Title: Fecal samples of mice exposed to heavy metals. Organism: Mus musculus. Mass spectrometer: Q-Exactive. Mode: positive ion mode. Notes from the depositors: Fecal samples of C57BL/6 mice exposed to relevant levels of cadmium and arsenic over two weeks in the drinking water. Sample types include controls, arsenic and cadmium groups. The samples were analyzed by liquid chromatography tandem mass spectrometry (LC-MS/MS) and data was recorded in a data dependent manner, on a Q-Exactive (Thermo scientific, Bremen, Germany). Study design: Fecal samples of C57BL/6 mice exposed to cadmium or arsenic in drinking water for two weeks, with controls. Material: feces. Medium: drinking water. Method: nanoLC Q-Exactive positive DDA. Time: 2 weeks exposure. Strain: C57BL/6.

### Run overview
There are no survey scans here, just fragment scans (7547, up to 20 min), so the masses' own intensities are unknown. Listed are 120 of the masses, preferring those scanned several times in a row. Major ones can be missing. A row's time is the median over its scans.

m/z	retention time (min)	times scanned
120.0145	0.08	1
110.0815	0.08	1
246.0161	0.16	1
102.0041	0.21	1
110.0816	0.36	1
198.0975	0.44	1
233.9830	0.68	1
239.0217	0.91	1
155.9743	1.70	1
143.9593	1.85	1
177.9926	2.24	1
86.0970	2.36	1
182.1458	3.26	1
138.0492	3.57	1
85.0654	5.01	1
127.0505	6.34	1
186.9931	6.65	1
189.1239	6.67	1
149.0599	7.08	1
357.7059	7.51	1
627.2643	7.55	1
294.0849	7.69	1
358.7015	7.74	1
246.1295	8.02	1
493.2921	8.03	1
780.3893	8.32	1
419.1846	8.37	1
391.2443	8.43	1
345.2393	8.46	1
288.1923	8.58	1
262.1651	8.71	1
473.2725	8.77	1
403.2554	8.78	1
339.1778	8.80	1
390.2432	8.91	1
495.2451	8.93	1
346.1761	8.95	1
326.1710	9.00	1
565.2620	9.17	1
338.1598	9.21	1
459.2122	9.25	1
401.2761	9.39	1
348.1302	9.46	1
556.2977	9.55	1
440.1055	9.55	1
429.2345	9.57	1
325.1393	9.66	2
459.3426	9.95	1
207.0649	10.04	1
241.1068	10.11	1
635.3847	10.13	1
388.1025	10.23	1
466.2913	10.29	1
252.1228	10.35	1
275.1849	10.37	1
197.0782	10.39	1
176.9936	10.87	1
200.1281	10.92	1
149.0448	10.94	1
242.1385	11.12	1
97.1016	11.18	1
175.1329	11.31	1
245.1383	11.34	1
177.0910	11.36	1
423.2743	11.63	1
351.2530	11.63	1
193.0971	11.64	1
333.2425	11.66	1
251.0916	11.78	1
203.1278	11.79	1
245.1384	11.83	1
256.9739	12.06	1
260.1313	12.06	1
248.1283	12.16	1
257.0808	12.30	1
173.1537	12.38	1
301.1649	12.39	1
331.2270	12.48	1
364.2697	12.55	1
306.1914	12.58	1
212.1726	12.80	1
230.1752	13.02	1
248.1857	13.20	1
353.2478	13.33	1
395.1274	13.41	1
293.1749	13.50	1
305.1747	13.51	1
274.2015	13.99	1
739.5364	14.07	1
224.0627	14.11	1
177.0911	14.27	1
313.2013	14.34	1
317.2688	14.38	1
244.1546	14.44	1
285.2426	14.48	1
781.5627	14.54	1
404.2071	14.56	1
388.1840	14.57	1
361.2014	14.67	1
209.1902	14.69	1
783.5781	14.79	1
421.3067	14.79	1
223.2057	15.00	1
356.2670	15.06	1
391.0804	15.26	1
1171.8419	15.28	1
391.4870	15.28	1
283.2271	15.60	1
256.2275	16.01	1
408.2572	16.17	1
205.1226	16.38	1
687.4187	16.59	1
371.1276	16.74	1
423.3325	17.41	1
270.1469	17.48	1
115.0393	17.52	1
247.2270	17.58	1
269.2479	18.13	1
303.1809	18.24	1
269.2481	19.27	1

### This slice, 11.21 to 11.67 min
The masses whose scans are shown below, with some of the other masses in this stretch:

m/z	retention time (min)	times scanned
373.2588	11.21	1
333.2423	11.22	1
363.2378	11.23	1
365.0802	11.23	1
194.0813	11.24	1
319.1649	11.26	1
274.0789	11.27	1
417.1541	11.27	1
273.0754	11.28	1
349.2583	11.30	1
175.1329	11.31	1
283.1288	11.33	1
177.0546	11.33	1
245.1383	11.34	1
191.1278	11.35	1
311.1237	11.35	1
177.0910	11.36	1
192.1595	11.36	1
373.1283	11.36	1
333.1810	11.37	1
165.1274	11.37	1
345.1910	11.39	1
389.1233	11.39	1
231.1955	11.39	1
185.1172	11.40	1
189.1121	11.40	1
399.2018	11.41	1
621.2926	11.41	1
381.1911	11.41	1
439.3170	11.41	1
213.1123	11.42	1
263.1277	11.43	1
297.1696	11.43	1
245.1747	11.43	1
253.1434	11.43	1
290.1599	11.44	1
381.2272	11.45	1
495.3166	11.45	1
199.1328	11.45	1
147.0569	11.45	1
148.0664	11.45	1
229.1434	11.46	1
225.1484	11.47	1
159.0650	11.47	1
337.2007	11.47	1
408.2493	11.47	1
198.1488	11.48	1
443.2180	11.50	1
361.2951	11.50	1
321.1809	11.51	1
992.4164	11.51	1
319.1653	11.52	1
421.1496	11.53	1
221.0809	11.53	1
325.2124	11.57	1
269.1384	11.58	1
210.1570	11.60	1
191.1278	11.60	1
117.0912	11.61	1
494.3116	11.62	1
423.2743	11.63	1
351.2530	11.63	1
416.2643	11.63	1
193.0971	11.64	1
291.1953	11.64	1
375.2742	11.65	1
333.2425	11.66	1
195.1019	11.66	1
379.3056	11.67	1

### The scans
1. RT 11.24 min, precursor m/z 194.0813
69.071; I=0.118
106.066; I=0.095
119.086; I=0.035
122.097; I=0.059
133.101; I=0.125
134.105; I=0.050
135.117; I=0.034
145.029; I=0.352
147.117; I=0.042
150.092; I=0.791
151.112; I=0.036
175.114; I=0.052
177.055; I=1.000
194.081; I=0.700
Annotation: Composition C10H12NO3+; not identified further. (p = 0.99).
Peaks: 69.071 C5H9+ | 106.066 C7H8N+ loss of C3H4O3 | 122.097 C8H12N+ loss of C2O3 | 145.029 C9H5O2+ | 150.092 C9H12NO+ loss of CO2 | 177.055 C10H9O3+ loss of NH3 | 194.081 C10H12NO3+ precursor

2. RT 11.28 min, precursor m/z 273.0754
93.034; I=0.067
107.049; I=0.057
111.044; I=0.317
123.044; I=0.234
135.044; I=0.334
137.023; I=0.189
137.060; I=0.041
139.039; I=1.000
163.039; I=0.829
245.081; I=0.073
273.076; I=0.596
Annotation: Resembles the [M+H]+ spectrum of Dihydrodaidzein (O=C1c2ccc(O)cc2OCC1c1ccc(O)cc1, m/z 257.0808); the precursor differs by +O. Formula C15H12O5, [M+H]+. Reads as an extra oxygen (hydroxylated or oxidized form). The scaffold is a hypothesis.
Peaks: 93.034 C6H5O+ | 107.049 C7H7O+ | 111.044 C6H7O2+ | 123.044 C7H7O2+ | 135.044 C8H7O2+ | 137.023 C7H5O3+ | 137.060 C8H9O2+ | 139.039 C7H7O3+ | 163.039 C9H7O3+ | 245.081 C14H13O4+ loss of CO | 273.076 C15H13O5+ precursor

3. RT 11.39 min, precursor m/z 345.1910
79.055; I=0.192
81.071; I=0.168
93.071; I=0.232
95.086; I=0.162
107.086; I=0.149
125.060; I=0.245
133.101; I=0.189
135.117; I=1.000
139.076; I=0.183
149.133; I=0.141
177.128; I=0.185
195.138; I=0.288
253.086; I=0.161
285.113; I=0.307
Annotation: Ion C17H29O7+, likely [M+H]+ of C17H28O7; structure open. (p = 0.97).
Chance of each structure for C17H28O7 [M+H]+: CCC=CCC1C(CC(=O)O)CCC1OC1OCC(O)C(O)C1O (in silico) 0.13 | something else 0.87
Peaks: 79.055 C6H7+ | 81.071 C6H9+ | 93.071 C7H9+ | 95.086 C7H11+ | 107.086 C8H11+ | 125.060 C7H9O2+ | 133.101 C10H13+ | 135.117 C10H15+ | 139.076 C8H11O2+ | 149.133 C11H17+ | 177.128 C12H17O+ | 195.138 C12H19O2+

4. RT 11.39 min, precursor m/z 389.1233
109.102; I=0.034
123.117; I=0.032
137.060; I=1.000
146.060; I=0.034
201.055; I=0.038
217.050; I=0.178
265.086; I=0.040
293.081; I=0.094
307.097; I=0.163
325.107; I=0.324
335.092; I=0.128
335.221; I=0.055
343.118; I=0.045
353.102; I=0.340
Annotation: Ion C20H21O8+, likely [M+H]+ of C20H20O8; structure open. (p = 0.98).
Peaks: 137.060 C8H9O2+ | 217.050 C12H9O4+ | 293.081 C18H13O4+ | 307.097 C19H15O4+ | 325.107 C19H17O5+ loss of CH2O2 + H2O | 335.092 C20H15O5+ loss of 3 H2O | 343.118 C19H19O6+ loss of CH2O2 | 353.102 C20H17O6+ loss of 2 H2O

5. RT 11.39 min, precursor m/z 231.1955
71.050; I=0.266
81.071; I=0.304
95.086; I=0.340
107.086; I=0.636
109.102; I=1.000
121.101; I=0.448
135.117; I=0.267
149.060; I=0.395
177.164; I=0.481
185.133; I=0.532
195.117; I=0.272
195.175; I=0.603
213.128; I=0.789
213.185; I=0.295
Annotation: Ion C13H27O3+, likely [M+H]+ of C13H26O3; structure open. (p = 0.97).
Peaks: 71.050 C4H7O+ | 81.071 C6H9+ | 95.086 C7H11+ | 107.086 C8H11+ | 109.102 C8H13+ | 121.101 C9H13+ | 135.117 C10H15+ | 177.164 C13H21+ loss of 3 H2O | 195.175 C13H23O+ loss of 2 H2O | 213.185 C13H25O2+ loss of H2O

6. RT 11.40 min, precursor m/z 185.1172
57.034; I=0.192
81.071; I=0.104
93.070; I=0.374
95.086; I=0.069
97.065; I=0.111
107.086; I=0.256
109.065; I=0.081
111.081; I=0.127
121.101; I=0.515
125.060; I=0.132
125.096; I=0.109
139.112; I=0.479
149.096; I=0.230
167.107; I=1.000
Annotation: Ion C10H17O3+, likely [M+H]+ of C10H16O3; structure open. (p = 0.84).
Peaks: 57.034 C3H5O+ | 81.071 C6H9+ | 93.070 C7H9+ loss of C3H8O3 | 95.086 C7H11+ loss of C3H6O3 | 97.065 C6H9O+ loss of C4H8O2 | 107.086 C8H11+ loss of C2H6O3 | 109.065 C7H9O+ loss of C3H8O2 | 111.081 C7H11O+ loss of C3H6O2 | 121.101 C9H13+ loss of CH2O2 + H2O | 125.060 C7H9O2+ loss of C3H8O | 125.096 C8H13O+ loss of C2H4O2 | 139.112 C9H15O+ loss of CH2O2 | 149.096 C10H13O+ loss of 2 H2O | 167.107 C10H15O2+ loss of H2O

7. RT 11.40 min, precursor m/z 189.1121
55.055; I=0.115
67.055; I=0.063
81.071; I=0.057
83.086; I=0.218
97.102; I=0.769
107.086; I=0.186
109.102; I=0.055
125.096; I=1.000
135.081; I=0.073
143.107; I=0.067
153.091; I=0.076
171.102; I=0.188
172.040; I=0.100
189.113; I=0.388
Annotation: [M+H]+ of Azelaic acid (C9H16O4); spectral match. O=C(O)CCCCCCCC(=O)O Isomers are not excluded. (Lipids and lipid-like molecules > Fatty Acyls).
Peaks: 55.055 C4H7+ | 67.055 C5H7+ | 81.071 C6H9+ | 83.086 C6H11+ | 97.102 C7H13+ loss of C2H4O4 | 107.086 C8H11+ | 125.096 C8H13O+ loss of CH2O2 + H2O | 135.081 C9H11O+ loss of 3 H2O | 143.107 C8H15O2+ loss of CH2O2 | 153.091 C9H13O2+ loss of 2 H2O | 171.102 C9H15O3+ loss of H2O | 189.113 C9H17O4+ precursor

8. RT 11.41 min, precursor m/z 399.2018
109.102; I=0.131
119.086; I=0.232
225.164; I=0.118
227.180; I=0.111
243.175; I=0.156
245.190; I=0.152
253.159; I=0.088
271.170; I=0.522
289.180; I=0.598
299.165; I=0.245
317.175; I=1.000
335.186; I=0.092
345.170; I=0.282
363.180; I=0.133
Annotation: Ion C20H31O8+, likely [M+H]+ of C20H30O8; structure open. (p = 0.99).
Peaks: 109.102 C8H13+ | 119.086 C9H11+ | 225.164 C17H21+ | 227.180 C17H23+ | 243.175 C17H23O+ | 245.190 C17H25O+ | 253.159 C18H21O+ | 271.170 C18H23O2+ | 289.180 C18H25O3+ | 299.165 C19H23O3+ | 317.175 C19H25O4+ | 335.186 C19H27O5+ loss of CH2O2 + H2O | 345.170 C20H25O5+ loss of 3 H2O | 363.180 C20H27O6+ loss of 2 H2O

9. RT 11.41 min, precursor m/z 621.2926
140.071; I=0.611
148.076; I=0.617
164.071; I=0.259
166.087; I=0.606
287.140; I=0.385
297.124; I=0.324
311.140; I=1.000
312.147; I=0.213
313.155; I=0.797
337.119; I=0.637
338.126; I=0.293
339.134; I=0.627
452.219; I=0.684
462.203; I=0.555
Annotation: Ion C33H41N4O8+, likely [M+H]+ of C33H40N4O8; structure open. (p = 0.95). Likely class: Tetrapyrroles and derivatives.
Peaks: 140.071 C7H10NO2+ | 148.076 C9H10NO+ | 164.071 C9H10NO2+ | 166.087 C9H12NO2+ | 287.140 C16H19N2O3+ | 297.124 C17H17N2O3+ | 311.140 C18H19N2O3+ | 312.147 C18H20N2O3+• | 313.155 C18H21N2O3+ | 337.119 C19H17N2O4+ | 338.126 C19H18N2O4+• | 339.134 C19H19N2O4+ | 452.219 C25H30N3O5+ | 462.203 C26H28N3O5+

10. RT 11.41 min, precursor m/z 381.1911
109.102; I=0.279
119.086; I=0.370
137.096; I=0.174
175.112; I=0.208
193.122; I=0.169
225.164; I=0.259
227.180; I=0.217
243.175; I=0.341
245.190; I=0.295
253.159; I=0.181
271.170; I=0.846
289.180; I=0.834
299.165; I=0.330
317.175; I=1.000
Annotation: Appears at about the same time as scan 8, and the two masses fit one molecule, C20H30O8, as [M+H]+ there and [M+H-H2O]+ here. The ion is then C20H29O7+.
Peaks: 109.102 C8H13+ | 119.086 C9H11+ | 137.096 C9H13O+ | 175.112 C12H15O+ | 193.122 C12H17O2+ | 225.164 C17H21+ | 227.180 C17H23+ | 243.175 C17H23O+ | 245.190 C17H25O+ | 253.159 C18H21O+ | 271.170 C18H23O2+ | 289.180 C18H25O3+ loss of C2H4O4 | 299.165 C19H23O3+ | 317.175 C19H25O4+ loss of CH2O2 + H2O

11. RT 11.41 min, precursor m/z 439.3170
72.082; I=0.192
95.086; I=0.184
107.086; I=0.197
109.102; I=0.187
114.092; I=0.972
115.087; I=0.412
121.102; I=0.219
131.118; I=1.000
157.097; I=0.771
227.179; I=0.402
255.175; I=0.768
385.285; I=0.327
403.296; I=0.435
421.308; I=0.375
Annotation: Ion C24H43N2O5+, likely [M+H]+ of C24H42N2O5; structure open. (p = 0.87).
Peaks: 72.082 C4H10N+ | 95.086 C7H11+ | 107.086 C8H11+ | 109.102 C8H13+ | 114.092 C6H12NO+ | 115.087 C5H11N2O+ | 121.102 C9H13+ | 131.118 C6H15N2O+ | 157.097 C7H13N2O2+ | 227.179 C17H23+ | 385.285 C24H37N2O2+ loss of 3 H2O | 403.296 C24H39N2O3+ loss of 2 H2O | 421.308 C24H41N2O4+ loss of H2O

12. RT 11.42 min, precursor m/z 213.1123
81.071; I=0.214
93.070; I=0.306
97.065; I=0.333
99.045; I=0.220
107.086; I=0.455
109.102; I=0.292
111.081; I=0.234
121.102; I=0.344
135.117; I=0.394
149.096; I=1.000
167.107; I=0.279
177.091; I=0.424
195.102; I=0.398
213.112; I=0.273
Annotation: Composition C11H17O4+; not identified further. (p = 1.00).
Peaks: 81.071 C6H9+ | 93.070 C7H9+ | 97.065 C6H9O+ | 99.045 C5H7O2+ | 107.086 C8H11+ | 109.102 C8H13+ | 111.081 C7H11O+ | 121.102 C9H13+ loss of C2H4O4 | 135.117 C10H15+ loss of CH2O4 | 149.096 C10H13O+ loss of CH2O2 + H2O | 167.107 C10H15O2+ loss of CH2O2 | 177.091 C11H13O2+ loss of 2 H2O | 195.102 C11H15O3+ loss of H2O | 213.112 C11H17O4+ precursor

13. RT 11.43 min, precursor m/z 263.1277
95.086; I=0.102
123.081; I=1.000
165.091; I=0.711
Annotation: Composition C15H19O4+; not identified further. (p = 0.99).
Peaks: 95.086 C7H11+ | 123.081 C8H11O+ | 165.091 C10H13O2+ loss of C5H6O2

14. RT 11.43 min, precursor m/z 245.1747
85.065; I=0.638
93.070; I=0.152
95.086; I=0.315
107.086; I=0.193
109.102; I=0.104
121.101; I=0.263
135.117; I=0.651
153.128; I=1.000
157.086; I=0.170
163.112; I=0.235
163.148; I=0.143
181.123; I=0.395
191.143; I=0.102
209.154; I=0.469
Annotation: Ion C13H25O4+, likely [M+H]+ of C13H24O4; structure open. (p = 0.93).
Chance of each structure for C13H24O4 [M+H]+: Brassylic acid, O=C(O)CCCCCCCCCCCC(=O)O 0.07 | Trihomononactic acid, CCCC(O)C(C)C1CCC(C(C)C(=O)O)O1 0.04 | something else 0.89
Peaks: 85.065 C5H9O+ | 93.070 C7H9+ | 95.086 C7H11+ | 107.086 C8H11+ | 109.102 C8H13+ | 121.101 C9H13+ | 135.117 C10H15+ | 153.128 C10H17O+ loss of C3H8O3 | 157.086 C8H13O3+ loss of C5H12O | 163.112 C11H15O+ | 163.148 C12H19+ | 181.123 C11H17O2+ | 191.143 C13H19O+ loss of 3 H2O | 209.154 C13H21O2+ loss of 2 H2O

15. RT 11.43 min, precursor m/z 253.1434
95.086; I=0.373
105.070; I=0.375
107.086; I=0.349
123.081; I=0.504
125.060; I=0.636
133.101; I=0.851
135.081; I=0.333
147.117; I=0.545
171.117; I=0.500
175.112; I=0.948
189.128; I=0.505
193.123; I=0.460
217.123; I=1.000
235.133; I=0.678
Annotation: Composition C14H21O4+; not identified further. (p = 1.00).
Peaks: 95.086 C7H11+ | 105.070 C8H9+ | 107.086 C8H11+ | 123.081 C8H11O+ | 125.060 C7H9O2+ | 133.101 C10H13+ | 135.081 C9H11O+ | 147.117 C11H15+ | 171.117 C13H15+ | 175.112 C12H15O+ loss of C2H6O3 | 189.128 C13H17O+ loss of CH2O2 + H2O | 193.123 C12H17O2+ loss of C2H4O2 | 217.123 C14H17O2+ loss of 2 H2O | 235.133 C14H19O3+ loss of H2O

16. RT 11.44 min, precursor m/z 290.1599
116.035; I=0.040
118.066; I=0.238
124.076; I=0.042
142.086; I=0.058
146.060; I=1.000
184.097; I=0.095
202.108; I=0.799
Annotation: Ion C13H24NO6+, likely [M+H]+ of C13H23NO6; structure open. (p = 0.97). Likely class: Carboxylic acids and derivatives.
Peaks: 116.035 C4H6NO3+ | 118.066 C8H8N+ | 124.076 C7H10NO+ | 142.086 C7H12NO2+ | 146.060 C9H8NO+ | 184.097 C9H14NO3+ | 202.108 C9H16NO4+ loss of C4H8O2

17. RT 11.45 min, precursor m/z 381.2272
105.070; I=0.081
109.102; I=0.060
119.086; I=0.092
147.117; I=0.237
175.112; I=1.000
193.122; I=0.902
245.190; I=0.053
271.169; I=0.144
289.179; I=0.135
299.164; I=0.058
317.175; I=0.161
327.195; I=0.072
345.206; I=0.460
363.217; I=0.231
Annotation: Composition C21H33O6+; not identified further. (p = 0.99).
Peaks: 105.070 C8H9+ | 109.102 C8H13+ | 119.086 C9H11+ | 147.117 C11H15+ | 175.112 C12H15O+ | 193.122 C12H17O2+ | 245.190 C17H25O+ | 271.169 C18H23O2+ | 299.164 C19H23O3+ | 317.175 C19H25O4+ | 327.195 C21H27O3+ loss of 3 H2O | 345.206 C21H29O4+ loss of 2 H2O | 363.217 C21H31O5+ loss of H2O

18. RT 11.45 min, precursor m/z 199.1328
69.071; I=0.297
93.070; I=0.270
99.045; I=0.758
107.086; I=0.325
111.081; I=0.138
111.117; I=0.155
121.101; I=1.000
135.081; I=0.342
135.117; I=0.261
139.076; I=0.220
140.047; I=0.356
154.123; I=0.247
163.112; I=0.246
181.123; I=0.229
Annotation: Ion C11H19O3+, likely [M+H]+ of C11H18O3; structure open. (p = 0.95).
Peaks: 69.071 C5H9+ | 93.070 C7H9+ | 99.045 C5H7O2+ | 107.086 C8H11+ loss of C3H8O3 | 111.081 C7H11O+ loss of C4H8O2 | 111.117 C8H15+ loss of C3H4O3 | 121.101 C9H13+ loss of C2H6O3 | 135.081 C9H11O+ | 135.117 C10H15+ loss of CH2O2 + H2O | 139.076 C8H11O2+ loss of C3H8O | 163.112 C11H15O+ loss of 2 H2O | 181.123 C11H17O2+ loss of H2O

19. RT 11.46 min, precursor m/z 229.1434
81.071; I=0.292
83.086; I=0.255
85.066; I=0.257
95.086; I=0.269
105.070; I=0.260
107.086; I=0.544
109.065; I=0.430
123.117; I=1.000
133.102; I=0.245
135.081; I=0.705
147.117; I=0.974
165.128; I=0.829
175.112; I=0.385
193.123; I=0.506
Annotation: Tentative: FA 12:2;O2 (C12H20O4, [M+H]+). Only the carbons, unsaturation and extra oxygens of the chain are known. Compound class: fatty acid.
Peaks: 81.071 C6H9+ | 83.086 C6H11+ | 85.066 C5H9O+ | 95.086 C7H11+ | 105.070 C8H9+ | 107.086 C8H11+ | 109.065 C7H9O+ | 123.117 C9H15+ | 133.102 C10H13+ | 147.117 C11H15+ | 165.128 C11H17O+ loss of CH2O2 + H2O | 175.112 C12H15O+ loss of 3 H2O | 193.123 C12H17O2+ loss of 2 H2O

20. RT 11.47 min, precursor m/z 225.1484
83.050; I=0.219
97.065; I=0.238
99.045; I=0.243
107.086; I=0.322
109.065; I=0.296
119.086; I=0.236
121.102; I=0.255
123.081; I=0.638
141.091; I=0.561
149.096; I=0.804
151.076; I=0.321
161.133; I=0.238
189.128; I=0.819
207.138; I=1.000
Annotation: Ion C13H21O3+, likely [M+H]+ of C13H20O3; structure open. (p = 0.88).
Peaks: 83.050 C5H7O+ | 97.065 C6H9O+ | 99.045 C5H7O2+ | 107.086 C8H11+ | 109.065 C7H9O+ | 119.086 C9H11+ | 121.102 C9H13+ | 123.081 C8H11O+ | 141.091 C8H13O2+ loss of C5H8O | 149.096 C10H13O+ loss of C3H8O2 | 151.076 C9H11O2+ loss of C4H10O | 161.133 C12H17+ loss of CH2O2 + H2O | 189.128 C13H17O+ loss of 2 H2O | 207.138 C13H19O2+ loss of H2O

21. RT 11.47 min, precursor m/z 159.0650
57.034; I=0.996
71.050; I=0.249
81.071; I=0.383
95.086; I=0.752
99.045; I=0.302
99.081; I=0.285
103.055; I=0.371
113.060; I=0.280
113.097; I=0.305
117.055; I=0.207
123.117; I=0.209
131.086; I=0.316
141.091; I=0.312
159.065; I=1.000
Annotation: Composition C7H11O4+; not identified further. (p = 0.99).
Peaks: 57.034 C3H5O+ | 71.050 C4H7O+ loss of C3H4O3 | 81.071 C6H9+ loss of CH2O4 | 99.045 C5H7O2+ loss of C2H4O2 | 113.060 C6H9O2+ loss of CH2O2 | 117.055 C5H9O3+ loss of C2H2O | 159.065 C7H11O4+ precursor

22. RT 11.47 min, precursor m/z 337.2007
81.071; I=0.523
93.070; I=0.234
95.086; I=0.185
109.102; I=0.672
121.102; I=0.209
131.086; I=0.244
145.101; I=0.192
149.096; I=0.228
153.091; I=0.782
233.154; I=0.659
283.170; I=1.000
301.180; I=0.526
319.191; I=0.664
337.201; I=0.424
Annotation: Composition C19H29O5+; not identified further. (p = 0.98).
Peaks: 81.071 C6H9+ | 93.070 C7H9+ | 95.086 C7H11+ | 109.102 C8H13+ | 121.102 C9H13+ | 131.086 C10H11+ | 145.101 C11H13+ | 149.096 C10H13O+ | 153.091 C9H13O2+ | 233.154 C15H21O2+ | 283.170 C19H23O2+ loss of 3 H2O | 301.180 C19H25O3+ loss of 2 H2O | 319.191 C19H27O4+ loss of H2O | 337.201 C19H29O5+ precursor

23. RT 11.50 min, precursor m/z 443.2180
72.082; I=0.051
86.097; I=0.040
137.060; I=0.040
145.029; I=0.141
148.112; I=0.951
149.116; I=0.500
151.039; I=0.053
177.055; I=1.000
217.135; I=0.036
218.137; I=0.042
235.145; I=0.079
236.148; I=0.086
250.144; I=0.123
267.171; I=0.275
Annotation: Composition C24H31N2O6+; not identified further. (p = 0.99). Likely class: Cinnamic acids and derivatives.
Peaks: 72.082 C4H10N+ | 145.029 C9H5O2+ | 148.112 C10H14N+ | 151.039 C8H7O3+ | 177.055 C10H9O3+ | 235.145 C13H19N2O2+ | 250.144 C14H20NO3+ | 267.171 C14H23N2O3+

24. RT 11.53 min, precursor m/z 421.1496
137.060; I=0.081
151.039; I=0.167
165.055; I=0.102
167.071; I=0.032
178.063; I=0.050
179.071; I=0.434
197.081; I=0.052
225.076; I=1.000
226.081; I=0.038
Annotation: Composition C21H25O9+; not identified further. (p = 0.99).
Peaks: 137.060 C8H9O2+ | 151.039 C8H7O3+ | 165.055 C9H9O3+ | 179.071 C10H11O3+ | 197.081 C10H13O4+ | 225.076 C11H13O5+

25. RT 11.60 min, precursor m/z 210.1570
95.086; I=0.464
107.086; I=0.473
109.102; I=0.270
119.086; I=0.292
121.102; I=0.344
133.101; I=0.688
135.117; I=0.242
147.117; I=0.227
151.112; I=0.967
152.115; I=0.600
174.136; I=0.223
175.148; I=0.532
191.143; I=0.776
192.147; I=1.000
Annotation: Ion C13H21O2+, likely [M+H]+ of C13H20O2; structure open. What was isolated is the M+1 isotope of that ion. (p = 0.76)

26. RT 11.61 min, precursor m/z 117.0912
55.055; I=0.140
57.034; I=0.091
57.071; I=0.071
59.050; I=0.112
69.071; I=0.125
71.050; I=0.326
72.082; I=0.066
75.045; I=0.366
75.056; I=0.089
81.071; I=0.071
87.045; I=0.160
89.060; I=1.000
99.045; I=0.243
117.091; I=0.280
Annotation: Composition C6H13O2+; not identified further. (p = 1.00).
Peaks: 55.055 C4H7+ loss of C2H6O2 | 57.034 C3H5O+ loss of C3H8O | 57.071 C4H9+ loss of C2H4O2 | 59.050 C3H7O+ loss of C3H6O | 69.071 C5H9+ loss of CH4O2 | 71.050 C4H7O+ loss of C2H6O | 75.045 C3H7O2+ loss of C3H6 | 81.071 C6H9+ loss of 2 H2O | 87.045 C4H7O2+ loss of C2H6 | 89.060 C4H9O2+ loss of C2H4 | 117.091 C6H13O2+ precursor

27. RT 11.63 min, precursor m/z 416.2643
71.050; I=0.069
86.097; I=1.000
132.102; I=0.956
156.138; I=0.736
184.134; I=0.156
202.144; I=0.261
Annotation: Ion formula probably C21H38NO7+. (p = 0.51).
Peaks: 71.050 C4H7O+ | 86.097 C5H12N+ | 132.102 C6H14NO2+ | 156.138 C9H18NO+ | 184.134 C10H18NO2+ | 202.144 C10H20NO3+

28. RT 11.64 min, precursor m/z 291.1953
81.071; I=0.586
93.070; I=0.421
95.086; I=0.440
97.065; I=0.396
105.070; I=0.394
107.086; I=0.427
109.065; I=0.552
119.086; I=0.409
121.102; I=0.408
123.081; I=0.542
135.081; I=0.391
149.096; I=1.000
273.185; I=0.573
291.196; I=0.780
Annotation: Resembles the [M+H-H2O]+ spectrum of FA 18:3;O2 (m/z 293.2111); the precursor differs by -H2. That gives C18H27O3+. The formula is firmer than the structure.
Peaks: 81.071 C6H9+ | 93.070 C7H9+ | 95.086 C7H11+ | 97.065 C6H9O+ | 105.070 C8H9+ | 107.086 C8H11+ | 109.065 C7H9O+ | 119.086 C9H11+ | 121.102 C9H13+ | 123.081 C8H11O+ | 135.081 C9H11O+ | 149.096 C10H13O+ | 273.185 C18H25O2+ loss of H2O | 291.196 C18H27O3+ precursor

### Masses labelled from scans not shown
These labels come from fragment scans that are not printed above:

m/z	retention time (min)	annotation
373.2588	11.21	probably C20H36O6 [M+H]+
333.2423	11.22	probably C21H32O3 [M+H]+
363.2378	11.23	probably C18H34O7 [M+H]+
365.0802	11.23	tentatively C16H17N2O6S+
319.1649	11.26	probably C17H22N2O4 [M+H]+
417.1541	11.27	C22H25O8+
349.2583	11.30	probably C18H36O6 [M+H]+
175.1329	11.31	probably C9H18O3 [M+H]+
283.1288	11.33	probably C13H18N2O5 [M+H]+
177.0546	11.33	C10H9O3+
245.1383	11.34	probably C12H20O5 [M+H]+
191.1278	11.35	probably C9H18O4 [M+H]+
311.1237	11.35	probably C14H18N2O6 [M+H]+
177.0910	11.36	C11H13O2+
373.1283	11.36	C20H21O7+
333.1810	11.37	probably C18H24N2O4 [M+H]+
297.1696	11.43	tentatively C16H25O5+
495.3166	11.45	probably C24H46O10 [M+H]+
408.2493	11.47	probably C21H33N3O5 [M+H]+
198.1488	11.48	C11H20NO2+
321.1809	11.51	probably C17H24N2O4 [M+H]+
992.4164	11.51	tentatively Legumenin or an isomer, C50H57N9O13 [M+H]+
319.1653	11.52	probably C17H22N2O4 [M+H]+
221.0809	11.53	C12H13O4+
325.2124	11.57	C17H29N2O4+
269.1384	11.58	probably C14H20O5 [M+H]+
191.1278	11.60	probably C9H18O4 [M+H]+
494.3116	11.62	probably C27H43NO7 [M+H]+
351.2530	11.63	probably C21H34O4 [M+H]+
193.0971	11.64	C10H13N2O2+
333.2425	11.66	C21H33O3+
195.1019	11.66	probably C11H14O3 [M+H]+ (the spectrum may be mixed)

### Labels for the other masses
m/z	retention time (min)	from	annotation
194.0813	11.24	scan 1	C10H12NO3+
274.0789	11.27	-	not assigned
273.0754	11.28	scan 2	probably C15H12O5 [M+H]+
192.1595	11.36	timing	probably [M+NH4]+ of the molecule that gives 175.1329 (C9H18O3)
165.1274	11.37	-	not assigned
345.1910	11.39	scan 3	probably C17H28O7 [M+H]+
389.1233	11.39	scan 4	probably C20H20O8 [M+H]+
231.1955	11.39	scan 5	probably C13H26O3 [M+H]+
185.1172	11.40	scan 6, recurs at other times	probably C10H16O3 [M+H]+ (perhaps background, or a peak's tail)
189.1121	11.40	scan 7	putatively Azelaic acid, C9H16O4 [M+H]+
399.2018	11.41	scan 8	probably C20H30O8 [M+H]+
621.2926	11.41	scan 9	probably C33H40N4O8 [M+H]+
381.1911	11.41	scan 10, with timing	probably [M+H-H2O]+ of the molecule that gives 399.2018 (C20H30O8)
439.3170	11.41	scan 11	probably C24H42N2O5 [M+H]+
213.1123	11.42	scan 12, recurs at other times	C11H17O4+ (perhaps background, or a peak's tail)
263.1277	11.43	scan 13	C15H19O4+
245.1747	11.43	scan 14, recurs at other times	probably C13H24O4 [M+H]+ (perhaps background, or a peak's tail)
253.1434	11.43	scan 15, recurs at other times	C14H21O4+ (perhaps background, or a peak's tail)
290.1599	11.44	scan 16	probably C13H23NO6 [M+H]+
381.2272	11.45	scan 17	C21H33O6+
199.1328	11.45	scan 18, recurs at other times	probably C11H18O3 [M+H]+ (perhaps background, or a peak's tail)
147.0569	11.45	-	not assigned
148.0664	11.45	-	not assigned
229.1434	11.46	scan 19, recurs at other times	tentatively FA 12:2;O2 or an isomer, C12H20O4 [M+H]+ (perhaps background, or a peak's tail)
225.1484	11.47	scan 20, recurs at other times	probably C13H20O3 [M+H]+ (perhaps background, or a peak's tail)
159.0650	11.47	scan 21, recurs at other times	C7H11O4+ (perhaps background, or a peak's tail)
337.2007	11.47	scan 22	C19H29O5+
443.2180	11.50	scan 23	C24H31N2O6+
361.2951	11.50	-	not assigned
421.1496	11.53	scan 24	C21H25O9+
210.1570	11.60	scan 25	perhaps an isotope peak of C13H21O2+
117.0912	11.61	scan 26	C6H13O2+
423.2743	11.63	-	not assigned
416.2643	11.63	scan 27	tentatively C21H38NO7+
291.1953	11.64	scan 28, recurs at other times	C18H27O3+ (perhaps background, or a peak's tail)
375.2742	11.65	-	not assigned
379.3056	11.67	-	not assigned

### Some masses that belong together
- At 11.31 min, 2 masses probably come from one molecule, C9H18O3: 175.1329 [M+H]+ and 192.1595 [M+NH4]+.
- At 11.41 min, 2 masses probably come from one molecule, C20H30O8: 399.2018 [M+H]+ and 381.1911 [M+H-H2O]+.